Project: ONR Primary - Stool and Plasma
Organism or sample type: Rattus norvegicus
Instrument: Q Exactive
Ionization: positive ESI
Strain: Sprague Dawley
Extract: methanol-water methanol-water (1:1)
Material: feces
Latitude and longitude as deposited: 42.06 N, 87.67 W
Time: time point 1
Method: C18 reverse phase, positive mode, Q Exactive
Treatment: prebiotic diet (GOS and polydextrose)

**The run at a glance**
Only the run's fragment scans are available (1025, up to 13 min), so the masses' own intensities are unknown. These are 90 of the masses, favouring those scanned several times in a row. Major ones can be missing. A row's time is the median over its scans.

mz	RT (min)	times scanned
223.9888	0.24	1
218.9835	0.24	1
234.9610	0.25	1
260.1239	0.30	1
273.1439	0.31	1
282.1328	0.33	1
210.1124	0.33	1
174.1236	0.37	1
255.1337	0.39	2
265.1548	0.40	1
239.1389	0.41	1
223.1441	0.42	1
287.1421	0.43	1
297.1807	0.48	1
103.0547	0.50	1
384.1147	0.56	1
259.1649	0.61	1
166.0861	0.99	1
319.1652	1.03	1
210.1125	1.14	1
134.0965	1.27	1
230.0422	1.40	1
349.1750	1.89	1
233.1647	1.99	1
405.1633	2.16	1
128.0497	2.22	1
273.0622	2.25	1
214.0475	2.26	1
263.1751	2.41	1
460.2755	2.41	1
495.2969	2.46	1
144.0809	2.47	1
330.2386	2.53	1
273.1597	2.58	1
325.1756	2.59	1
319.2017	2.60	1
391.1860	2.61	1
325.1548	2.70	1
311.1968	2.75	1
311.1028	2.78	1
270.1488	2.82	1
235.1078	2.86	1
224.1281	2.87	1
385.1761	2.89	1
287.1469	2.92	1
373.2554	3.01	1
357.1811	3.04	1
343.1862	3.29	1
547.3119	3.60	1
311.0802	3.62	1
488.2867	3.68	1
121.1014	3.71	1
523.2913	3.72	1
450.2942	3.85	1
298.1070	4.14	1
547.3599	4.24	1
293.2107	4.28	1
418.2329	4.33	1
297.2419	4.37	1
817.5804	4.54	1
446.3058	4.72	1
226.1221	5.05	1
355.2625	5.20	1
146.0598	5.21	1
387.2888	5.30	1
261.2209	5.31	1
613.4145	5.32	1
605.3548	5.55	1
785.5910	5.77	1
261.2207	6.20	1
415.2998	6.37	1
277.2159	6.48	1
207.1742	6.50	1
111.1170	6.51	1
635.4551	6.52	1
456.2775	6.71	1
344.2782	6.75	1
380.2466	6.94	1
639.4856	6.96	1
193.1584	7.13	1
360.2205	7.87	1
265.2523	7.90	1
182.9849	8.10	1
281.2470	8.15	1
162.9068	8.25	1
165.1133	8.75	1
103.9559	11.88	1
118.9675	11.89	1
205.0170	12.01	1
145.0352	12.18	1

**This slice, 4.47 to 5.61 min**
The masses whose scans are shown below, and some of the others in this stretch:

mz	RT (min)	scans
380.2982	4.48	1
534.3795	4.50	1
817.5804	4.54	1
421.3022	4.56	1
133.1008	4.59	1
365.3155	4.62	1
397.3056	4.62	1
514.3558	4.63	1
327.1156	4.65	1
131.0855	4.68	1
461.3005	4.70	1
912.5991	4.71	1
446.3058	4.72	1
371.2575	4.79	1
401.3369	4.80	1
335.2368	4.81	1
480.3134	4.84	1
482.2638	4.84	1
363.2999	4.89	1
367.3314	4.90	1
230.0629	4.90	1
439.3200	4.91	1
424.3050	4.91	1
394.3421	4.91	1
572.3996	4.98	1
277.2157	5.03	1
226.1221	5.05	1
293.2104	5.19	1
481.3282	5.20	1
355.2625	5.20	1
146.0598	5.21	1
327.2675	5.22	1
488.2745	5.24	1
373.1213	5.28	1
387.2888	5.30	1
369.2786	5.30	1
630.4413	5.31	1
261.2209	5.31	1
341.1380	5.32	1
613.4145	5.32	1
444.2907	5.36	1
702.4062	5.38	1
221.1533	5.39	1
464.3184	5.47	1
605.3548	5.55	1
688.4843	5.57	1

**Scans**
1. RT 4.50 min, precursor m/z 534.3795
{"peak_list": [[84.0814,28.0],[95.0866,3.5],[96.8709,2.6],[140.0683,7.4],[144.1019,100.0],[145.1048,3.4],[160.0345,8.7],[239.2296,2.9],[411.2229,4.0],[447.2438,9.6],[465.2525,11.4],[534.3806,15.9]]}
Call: Low-mass fragments fit 144.1019 C7H14NO2+, 84.0814 C5H10N+. Commonly read as 84.0814 (lysine or pipecolate immonium), though other structures fit. No confident formula. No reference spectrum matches.

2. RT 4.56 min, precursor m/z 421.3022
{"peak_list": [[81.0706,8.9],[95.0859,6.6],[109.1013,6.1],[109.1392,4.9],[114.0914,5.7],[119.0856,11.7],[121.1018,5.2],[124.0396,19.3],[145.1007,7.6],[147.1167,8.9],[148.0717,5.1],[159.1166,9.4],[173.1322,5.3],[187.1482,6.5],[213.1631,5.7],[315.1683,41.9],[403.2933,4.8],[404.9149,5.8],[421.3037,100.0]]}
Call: C22H42N2NaO4+; most likely C22H42N2O4 as [M+Na]+. No structure assigned. This ion alone may not settle the call. Estimated probability 0.79.
Peak formulas, by exact mass: 81.0706 C6H9+; 95.0859 C7H11+; 109.1013 C8H13+; 114.0914 C6H12NO+; 119.0856 C9H11+; 121.1018 C9H13+; 124.0396 C6H6NO2+; 145.1007 C11H13+; 147.1167 C11H15+; 159.1166 C12H15+; 173.1322 C13H17+; 187.1482 C14H19+; 403.2933 C22H40N2NaO3+ loss of H2O; 421.3037 C22H42N2NaO4+ precursor

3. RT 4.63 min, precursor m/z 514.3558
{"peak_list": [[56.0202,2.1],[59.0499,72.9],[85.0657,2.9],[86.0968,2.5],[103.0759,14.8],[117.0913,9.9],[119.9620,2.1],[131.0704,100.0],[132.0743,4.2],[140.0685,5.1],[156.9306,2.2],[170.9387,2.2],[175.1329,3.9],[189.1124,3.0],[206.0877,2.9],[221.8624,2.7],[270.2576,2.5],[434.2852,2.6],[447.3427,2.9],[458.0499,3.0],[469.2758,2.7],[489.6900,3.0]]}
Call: C24H52NO10+; most likely C24H48O10 as [M+NH4]+. No structure assigned. Estimated probability 0.97.
Ranked candidates for C24H48O10 [M+NH4]+: 0.16 CC(O)COC(C)COC(C)COC(C)COC(C)COC(C)COC(C)COC(C)C(=O)O (in silico); 0.08 CC(O)COC(C)COC(C)COC(C)C(=O)OC(C)COC(C)COC(C)COC(C)CO; 0.04 CC(O)COC(C)COC(C)COC(C)COC(C)COC(C)COC(C)COCCC(=O)O; 0.72 none of these
Peak formulas, by exact mass: 59.0499 C3H7O+; 103.0759 C5H11O2+; 117.0913 C6H13O2+; 131.0704 C6H11O3+

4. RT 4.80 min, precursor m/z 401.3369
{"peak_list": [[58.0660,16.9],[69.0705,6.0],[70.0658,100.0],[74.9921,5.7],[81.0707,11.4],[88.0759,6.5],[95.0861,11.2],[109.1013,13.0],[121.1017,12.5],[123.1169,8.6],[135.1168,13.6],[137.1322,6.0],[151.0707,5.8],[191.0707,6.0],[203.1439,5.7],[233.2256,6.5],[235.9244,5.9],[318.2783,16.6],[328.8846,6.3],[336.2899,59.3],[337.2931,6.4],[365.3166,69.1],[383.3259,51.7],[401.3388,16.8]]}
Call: C22H45N2O4+; most likely C22H44N2O4 as [M+H]+. No structure assigned. Estimated probability 0.94.
Peak formulas, by exact mass: 58.0660 C3H8N+; 69.0705 C5H9+; 70.0658 C4H8N+; 81.0707 C6H9+; 88.0759 C4H10NO+; 95.0861 C7H11+; 109.1013 C8H13+; 121.1017 C9H13+; 123.1169 C9H15+; 135.1168 C10H15+; 137.1322 C10H17+; 151.0707 C4H11N2O4+; 203.1439 C14H19O+; 336.2899 C21H38NO2+; 365.3166 C22H41N2O2+ loss of 2 H2O; 401.3388 C22H45N2O4+ precursor

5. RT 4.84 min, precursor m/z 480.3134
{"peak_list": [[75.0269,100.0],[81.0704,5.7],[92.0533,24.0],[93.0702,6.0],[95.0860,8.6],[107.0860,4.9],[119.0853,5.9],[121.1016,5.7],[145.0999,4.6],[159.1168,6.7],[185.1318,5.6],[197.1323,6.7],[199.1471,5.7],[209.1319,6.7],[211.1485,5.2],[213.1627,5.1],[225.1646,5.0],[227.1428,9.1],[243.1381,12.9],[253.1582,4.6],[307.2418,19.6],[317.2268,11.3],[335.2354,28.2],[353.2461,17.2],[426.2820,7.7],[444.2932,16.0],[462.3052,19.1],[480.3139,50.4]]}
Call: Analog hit: a known compound | CSCCNC1CCC2(C)C(C1)CC(O)C1C2CC(O)C2(C)C(C(C)CCC(=O)O)CCC12 | [M+H]+ | delta -2.0157 | -H2. Ion C27H46NO4S+, neutral C27H45NO4S. The link is tentative.
Peak formulas, by exact mass: 75.0269 C3H7S+; 81.0704 C6H9+; 92.0533 C3H10NS+; 93.0702 C7H9+; 95.0860 C7H11+; 107.0860 C8H11+; 119.0853 C9H11+; 121.1016 C9H13+; 159.1168 C12H15+; 197.1323 C15H17+; 209.1319 C16H17+; 211.1485 C16H19+; 225.1646 C17H21+; 227.1428 C16H19O+; 243.1381 C16H19O2+; 317.2268 C24H29+; 444.2932 C27H42NO2S+ loss of 2 H2O; 462.3052 C27H44NO3S+ loss of H2O; 480.3139 C27H46NO4S+ precursor

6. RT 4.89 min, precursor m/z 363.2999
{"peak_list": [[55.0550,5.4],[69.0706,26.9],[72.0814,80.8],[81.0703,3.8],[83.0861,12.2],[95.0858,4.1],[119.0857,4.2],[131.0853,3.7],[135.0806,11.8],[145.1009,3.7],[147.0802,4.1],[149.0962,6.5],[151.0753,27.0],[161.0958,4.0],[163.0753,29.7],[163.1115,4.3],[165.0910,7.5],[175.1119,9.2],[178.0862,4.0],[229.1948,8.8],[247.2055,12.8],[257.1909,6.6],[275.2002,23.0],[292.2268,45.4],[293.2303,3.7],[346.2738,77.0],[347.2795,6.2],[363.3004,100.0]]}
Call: C22H39N2O2+; most likely C22H38N2O2 as [M+H]+. No structure assigned. Estimated probability 0.81.
Peak formulas, by exact mass: 55.0550 C4H7+; 69.0706 C5H9+; 72.0814 C4H10N+; 81.0703 C6H9+; 83.0861 C6H11+; 95.0858 C7H11+; 119.0857 C9H11+; 131.0853 C10H11+; 135.0806 C9H11O+; 145.1009 C11H13+; 147.0802 C10H11O+; 149.0962 C10H13O+; 151.0753 C9H11O2+; 161.0958 C11H13O+; 163.0753 C10H11O2+; 163.1115 C11H15O+; 165.0910 C10H13O2+; 175.1119 C12H15O+; 178.0862 C10H12NO2+; 229.1948 C17H25+; 247.2055 C17H27O+; 275.2002 C18H27O2+ loss of C4H12N2; 292.2268 C18H30NO2+ loss of C4H9N; 346.2738 C22H36NO2+ loss of NH3; 363.3004 C22H39N2O2+ precursor

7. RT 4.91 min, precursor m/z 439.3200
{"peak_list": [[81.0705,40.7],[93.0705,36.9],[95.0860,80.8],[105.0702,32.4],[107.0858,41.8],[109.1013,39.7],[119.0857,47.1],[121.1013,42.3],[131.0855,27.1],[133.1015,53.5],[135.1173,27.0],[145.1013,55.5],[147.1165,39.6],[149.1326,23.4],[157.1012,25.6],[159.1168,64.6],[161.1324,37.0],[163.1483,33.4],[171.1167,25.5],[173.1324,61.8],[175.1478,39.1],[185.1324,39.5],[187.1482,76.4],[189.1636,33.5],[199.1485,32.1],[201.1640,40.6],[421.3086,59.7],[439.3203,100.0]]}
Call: Level 3: related to the [M+H-H2O]+ ion of 9-acetyl-17-hydroxy-10,14-dimethyl-20-oxahexacyclo[11.9.0.0<2,10>.0<4,9>.0<14, 19>.0<19,21>]docosane, CC(=O)C12CCCCC1CC1C3CC4OC45CC(O)CCC5(C)C3CCC12C, with +C4H6O (+70.0419 Da). That gives C29H43O3+. The link is tentative.
Peak formulas, by exact mass: 81.0705 C6H9+; 93.0705 C7H9+; 95.0860 C7H11+; 105.0702 C8H9+; 107.0858 C8H11+; 109.1013 C8H13+; 119.0857 C9H11+; 121.1013 C9H13+; 131.0855 C10H11+; 133.1015 C10H13+; 135.1173 C10H15+; 145.1013 C11H13+; 147.1165 C11H15+; 149.1326 C11H17+; 157.1012 C12H13+; 159.1168 C12H15+; 161.1324 C12H17+; 171.1167 C13H15+; 173.1324 C13H17+; 175.1478 C13H19+; 185.1324 C14H17+; 187.1482 C14H19+; 199.1485 C15H19+; 201.1640 C15H21+; 439.3203 C29H43O3+ precursor

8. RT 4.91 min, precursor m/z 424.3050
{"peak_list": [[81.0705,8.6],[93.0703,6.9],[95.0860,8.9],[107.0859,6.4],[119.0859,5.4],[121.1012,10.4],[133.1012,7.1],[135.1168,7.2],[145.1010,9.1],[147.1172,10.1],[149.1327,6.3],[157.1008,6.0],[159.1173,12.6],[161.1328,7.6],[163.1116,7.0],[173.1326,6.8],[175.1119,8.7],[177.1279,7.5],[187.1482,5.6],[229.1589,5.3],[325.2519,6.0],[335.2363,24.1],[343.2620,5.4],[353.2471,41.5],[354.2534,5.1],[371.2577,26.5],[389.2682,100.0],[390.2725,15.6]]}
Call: Ion formula C24H42NO5+; adduct and structure open. Estimated probability 1.00. Likely class: Steroids and steroid derivatives.
Peak formulas, by exact mass: 81.0705 C6H9+; 93.0703 C7H9+; 95.0860 C7H11+; 107.0859 C8H11+; 119.0859 C9H11+; 121.1012 C9H13+; 133.1012 C10H13+; 135.1168 C10H15+; 145.1010 C11H13+; 147.1172 C11H15+; 149.1327 C11H17+; 157.1008 C12H13+; 159.1173 C12H15+; 161.1328 C12H17+; 163.1116 C11H15O+; 173.1326 C13H17+; 175.1119 C12H15O+; 177.1279 C12H17O+; 187.1482 C14H19+; 229.1589 C16H21O+; 325.2519 C23H33O+; 335.2363 C24H31O+; 353.2471 C24H33O2+; 371.2577 C24H35O3+ loss of 2 H2O + NH3; 389.2682 C24H37O4+ loss of H2O + NH3

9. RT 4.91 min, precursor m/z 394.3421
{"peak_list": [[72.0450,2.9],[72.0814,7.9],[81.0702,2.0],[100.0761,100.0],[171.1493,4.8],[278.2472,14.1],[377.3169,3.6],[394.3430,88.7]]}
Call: C23H44N3O2+; most likely C23H43N3O2 as [M+H]+. No structure assigned. Estimated probability 0.97.
Ranked candidates for C23H43N3O2 [M+H]+: 0.15 CCCCCC=CCC=CCCCC(=O)NCCCCNCCCNC(C)=O (in silico); 0.85 none of these
Peak formulas, by exact mass: 72.0814 C4H10N+; 100.0761 C5H10NO+; 171.1493 C9H19N2O+; 394.3430 C23H44N3O2+ precursor

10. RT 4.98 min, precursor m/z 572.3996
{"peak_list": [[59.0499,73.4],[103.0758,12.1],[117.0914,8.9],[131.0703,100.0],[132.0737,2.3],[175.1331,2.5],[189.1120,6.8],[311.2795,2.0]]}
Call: C27H58NO11+; most likely C27H54O11 as [M+NH4]+. No structure assigned. Estimated probability 0.99.
Ranked candidates for C27H54O11 [M+NH4]+: 0.10 CC(O)COC(C)COC(C)COC(C)COC(C)COC(C)COC(C)COC(C)COC(C)C(=O)O (in silico); 0.08 CC(O)COC(C)COC(C)COC(C)C(=O)OC(C)COC(C)COC(C)COC(C)COC(C)CO; 0.07 CC(O)COC(C)COC(C)COC(C)COC(C)COC(C)COC(C)COC(C)COCCC(=O)O; 0.75 none of these
Peak formulas, by exact mass: 59.0499 C3H7O+; 103.0758 C5H11O2+; 117.0914 C6H13O2+; 131.0703 C6H11O3+; 189.1120 C9H17O4+

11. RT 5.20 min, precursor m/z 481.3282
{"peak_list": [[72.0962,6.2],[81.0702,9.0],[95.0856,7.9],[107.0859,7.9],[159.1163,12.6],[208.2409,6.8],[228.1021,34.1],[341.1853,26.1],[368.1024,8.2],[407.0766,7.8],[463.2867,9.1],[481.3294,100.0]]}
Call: Ion formula C29H46NaO4+; adduct and structure open. This ion alone may not settle the call.

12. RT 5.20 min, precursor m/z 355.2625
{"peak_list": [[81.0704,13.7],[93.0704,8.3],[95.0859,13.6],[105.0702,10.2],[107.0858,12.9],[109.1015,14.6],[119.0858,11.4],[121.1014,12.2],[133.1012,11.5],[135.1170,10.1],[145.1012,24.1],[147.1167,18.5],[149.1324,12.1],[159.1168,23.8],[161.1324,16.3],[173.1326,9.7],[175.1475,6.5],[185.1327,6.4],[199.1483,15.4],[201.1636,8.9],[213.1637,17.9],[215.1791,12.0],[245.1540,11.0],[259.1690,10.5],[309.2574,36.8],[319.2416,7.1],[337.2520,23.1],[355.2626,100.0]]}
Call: Putatively 12-Ketolithocholic acid (C24H38O4, [M+H-2H2O]+): C1C(O)CCC2(C)C1CCC1C2CC(=O)C2(C)C(C(C)CCC(=O)O)CCC12.
Peak formulas, by exact mass: 95.0859 C7H11+; 105.0702 C8H9+; 107.0858 C8H11+; 109.1015 C8H13+; 119.0858 C9H11+; 121.1014 C9H13+; 133.1012 C10H13+; 135.1170 C10H15+; 145.1012 C11H13+; 147.1167 C11H15+; 149.1324 C11H17+; 159.1168 C12H15+; 161.1324 C12H17+; 173.1326 C13H17+; 175.1475 C13H19+; 185.1327 C14H17+; 199.1483 C15H19+; 201.1636 C15H21+; 213.1637 C16H21+; 215.1791 C16H23+; 245.1540 C16H21O2+; 259.1690 C17H23O2+ loss of C7H12; 309.2574 C23H33+ loss of CH2O2; 319.2416 C24H31+ loss of 2 H2O; 337.2520 C24H33O+ loss of H2O; 355.2626 C24H35O2+ precursor

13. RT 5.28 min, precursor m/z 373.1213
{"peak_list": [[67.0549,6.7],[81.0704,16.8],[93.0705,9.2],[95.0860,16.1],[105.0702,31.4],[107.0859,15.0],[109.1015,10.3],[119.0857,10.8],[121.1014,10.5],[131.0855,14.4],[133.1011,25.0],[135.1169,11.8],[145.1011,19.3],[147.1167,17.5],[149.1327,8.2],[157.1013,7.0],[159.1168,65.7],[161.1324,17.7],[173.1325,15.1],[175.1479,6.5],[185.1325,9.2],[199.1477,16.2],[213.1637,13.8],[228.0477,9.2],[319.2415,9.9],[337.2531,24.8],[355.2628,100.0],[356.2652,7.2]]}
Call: Low-mass fragments fit 173.1325 C13H17+, 161.1324 C12H17+, 159.1168 C12H15+, 157.1013 C12H13+, 149.1327 C11H17+, 147.1167 C11H15+, 145.1011 C11H13+, 135.1169 C10H15+, 133.1011 C10H13+, 131.0855 C10H11+, 121.1014 C9H13+, 119.0857 C9H11+, 109.1015 C8H13+, 107.0859 C8H11+, 105.0702 C8H9+, 95.0860 C7H11+, 93.0705 C7H9+, 81.0704 C6H9+, 67.0549 C5H7+. No confident formula. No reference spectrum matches.

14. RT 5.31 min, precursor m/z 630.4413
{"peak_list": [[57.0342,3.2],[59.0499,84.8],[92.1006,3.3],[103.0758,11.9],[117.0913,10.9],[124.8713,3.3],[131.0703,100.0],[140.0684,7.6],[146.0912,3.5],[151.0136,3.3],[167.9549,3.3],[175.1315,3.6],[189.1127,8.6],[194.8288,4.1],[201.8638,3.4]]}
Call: C30H64NO12+; most likely C30H60O12 as [M+NH4]+. No structure assigned. Estimated probability 0.94.
Ranked candidates for C30H60O12 [M+NH4]+: 0.11 CC(O)COC(C)COC(C)COC(C)COC(C)COC(C)COC(C)COC(C)COC(C)COC(C)C(=O)O (in silico); 0.04 CC(O)COC(C)COC(C)COC(C)COC(C)COC(C)COC(C)COC(C)COC(C)COCCC(=O)O; 0.85 none of these
Peak formulas, by exact mass: 59.0499 C3H7O+; 103.0758 C5H11O2+; 117.0913 C6H13O2+; 131.0703 C6H11O3+; 189.1127 C9H17O4+

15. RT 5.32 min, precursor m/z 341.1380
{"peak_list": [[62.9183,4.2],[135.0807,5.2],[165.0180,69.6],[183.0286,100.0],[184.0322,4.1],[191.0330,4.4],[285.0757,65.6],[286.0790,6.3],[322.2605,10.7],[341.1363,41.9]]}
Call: Ion formula C20H21O5+; adduct and structure open. Estimated probability 1.00.
Peak formulas, by exact mass: 135.0807 C9H11O+; 165.0180 C8H5O4+; 183.0286 C8H7O5+; 285.0757 C16H13O5+ loss of C4H8; 341.1363 C20H21O5+ precursor

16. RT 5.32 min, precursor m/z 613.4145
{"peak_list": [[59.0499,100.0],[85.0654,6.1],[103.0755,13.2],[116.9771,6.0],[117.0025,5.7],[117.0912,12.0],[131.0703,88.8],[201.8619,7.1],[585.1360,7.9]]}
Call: Elutes with scan 14, and the two masses fit one molecule, C30H60O12, as [M+NH4]+ there and [M+H]+ here. So this ion is probably C30H61O12+.
Peak formulas, by exact mass: 59.0499 C3H7O+; 85.0654 C5H9O+; 103.0755 C5H11O2+; 117.0912 C6H13O2+; 131.0703 C6H11O3+

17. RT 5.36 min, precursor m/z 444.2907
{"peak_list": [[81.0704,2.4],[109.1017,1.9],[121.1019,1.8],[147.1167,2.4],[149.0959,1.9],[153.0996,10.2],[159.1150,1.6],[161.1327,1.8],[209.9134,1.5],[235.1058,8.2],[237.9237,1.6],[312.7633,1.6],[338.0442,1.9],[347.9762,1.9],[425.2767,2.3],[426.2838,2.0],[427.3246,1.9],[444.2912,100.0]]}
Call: Low-mass fragments fit 161.1327 C12H17+, 147.1167 C11H15+, 121.1019 C9H13+, 109.1017 C8H13+, 81.0704 C6H9+. No confident formula. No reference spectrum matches.

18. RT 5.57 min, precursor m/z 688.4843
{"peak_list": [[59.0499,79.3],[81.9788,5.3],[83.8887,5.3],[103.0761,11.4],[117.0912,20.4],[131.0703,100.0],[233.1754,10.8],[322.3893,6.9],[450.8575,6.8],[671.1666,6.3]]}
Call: C33H70NO13+; most likely C33H66O13 as [M+NH4]+. No structure assigned. Estimated probability 0.94.
Ranked candidates for C33H66O13 [M+NH4]+: 0.10 CC(O)COC(C)COC(C)COC(C)COC(C)COC(C)COC(C)COC(C)COC(C)COC(C)COC(C)C(=O)O (in silico); 0.08 CC(O)COC(C)COC(C)COC(C)COC(C)COC(C)COC(C)COC(C)COC(C)COC(C)COCCC(=O)O; 0.82 none of these
Peak formulas, by exact mass: 59.0499 C3H7O+; 103.0761 C5H11O2+; 117.0912 C6H13O2+; 131.0703 C6H11O3+; 233.1754 C12H25O4+

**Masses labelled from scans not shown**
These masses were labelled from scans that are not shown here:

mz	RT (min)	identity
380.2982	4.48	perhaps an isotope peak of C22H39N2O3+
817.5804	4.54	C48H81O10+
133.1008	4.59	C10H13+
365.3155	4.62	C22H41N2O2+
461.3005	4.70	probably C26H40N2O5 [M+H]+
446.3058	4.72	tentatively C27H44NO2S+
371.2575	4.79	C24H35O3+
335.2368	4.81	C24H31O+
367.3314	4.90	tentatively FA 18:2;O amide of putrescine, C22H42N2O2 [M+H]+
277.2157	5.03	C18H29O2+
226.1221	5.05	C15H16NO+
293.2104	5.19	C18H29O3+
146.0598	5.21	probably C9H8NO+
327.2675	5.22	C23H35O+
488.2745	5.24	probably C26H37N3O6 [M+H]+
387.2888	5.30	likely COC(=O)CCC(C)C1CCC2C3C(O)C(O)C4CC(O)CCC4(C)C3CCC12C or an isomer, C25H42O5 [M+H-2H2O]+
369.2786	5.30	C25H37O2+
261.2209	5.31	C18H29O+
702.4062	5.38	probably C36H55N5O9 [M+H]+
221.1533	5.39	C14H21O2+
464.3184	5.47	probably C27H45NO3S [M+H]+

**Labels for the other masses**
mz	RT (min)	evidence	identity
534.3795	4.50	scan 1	unknown
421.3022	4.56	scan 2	probably C22H42N2O4 [M+Na]+
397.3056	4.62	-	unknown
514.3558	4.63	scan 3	probably C24H48O10 [M+NH4]+
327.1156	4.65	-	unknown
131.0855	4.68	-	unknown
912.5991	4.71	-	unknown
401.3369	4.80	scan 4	probably C22H44N2O4 [M+H]+
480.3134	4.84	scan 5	probably C27H45NO4S [M+H]+
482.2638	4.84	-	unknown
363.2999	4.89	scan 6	probably C22H38N2O2 [M+H]+
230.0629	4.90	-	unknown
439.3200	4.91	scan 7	C29H43O3+
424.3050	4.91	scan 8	C24H42NO5+
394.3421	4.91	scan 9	probably C23H43N3O2 [M+H]+
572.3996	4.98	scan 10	probably C27H54O11 [M+NH4]+
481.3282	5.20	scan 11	probably C29H46NaO4+
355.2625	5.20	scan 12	putatively 12-Ketolithocholic acid, C24H38O4 [M+H-2H2O]+
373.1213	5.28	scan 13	unknown
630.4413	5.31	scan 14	probably C30H60O12 [M+NH4]+
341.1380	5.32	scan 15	C20H21O5+
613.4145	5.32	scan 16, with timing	probably [M+H]+ of the molecule that gives 630.4413 (C30H60O12)
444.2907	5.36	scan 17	unknown
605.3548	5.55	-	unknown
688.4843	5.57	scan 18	probably C33H66O13 [M+NH4]+

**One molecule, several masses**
- At 5.31 min, 2 masses probably come from one molecule, C30H60O12: 630.4413 [M+NH4]+ and 613.4145 [M+H]+.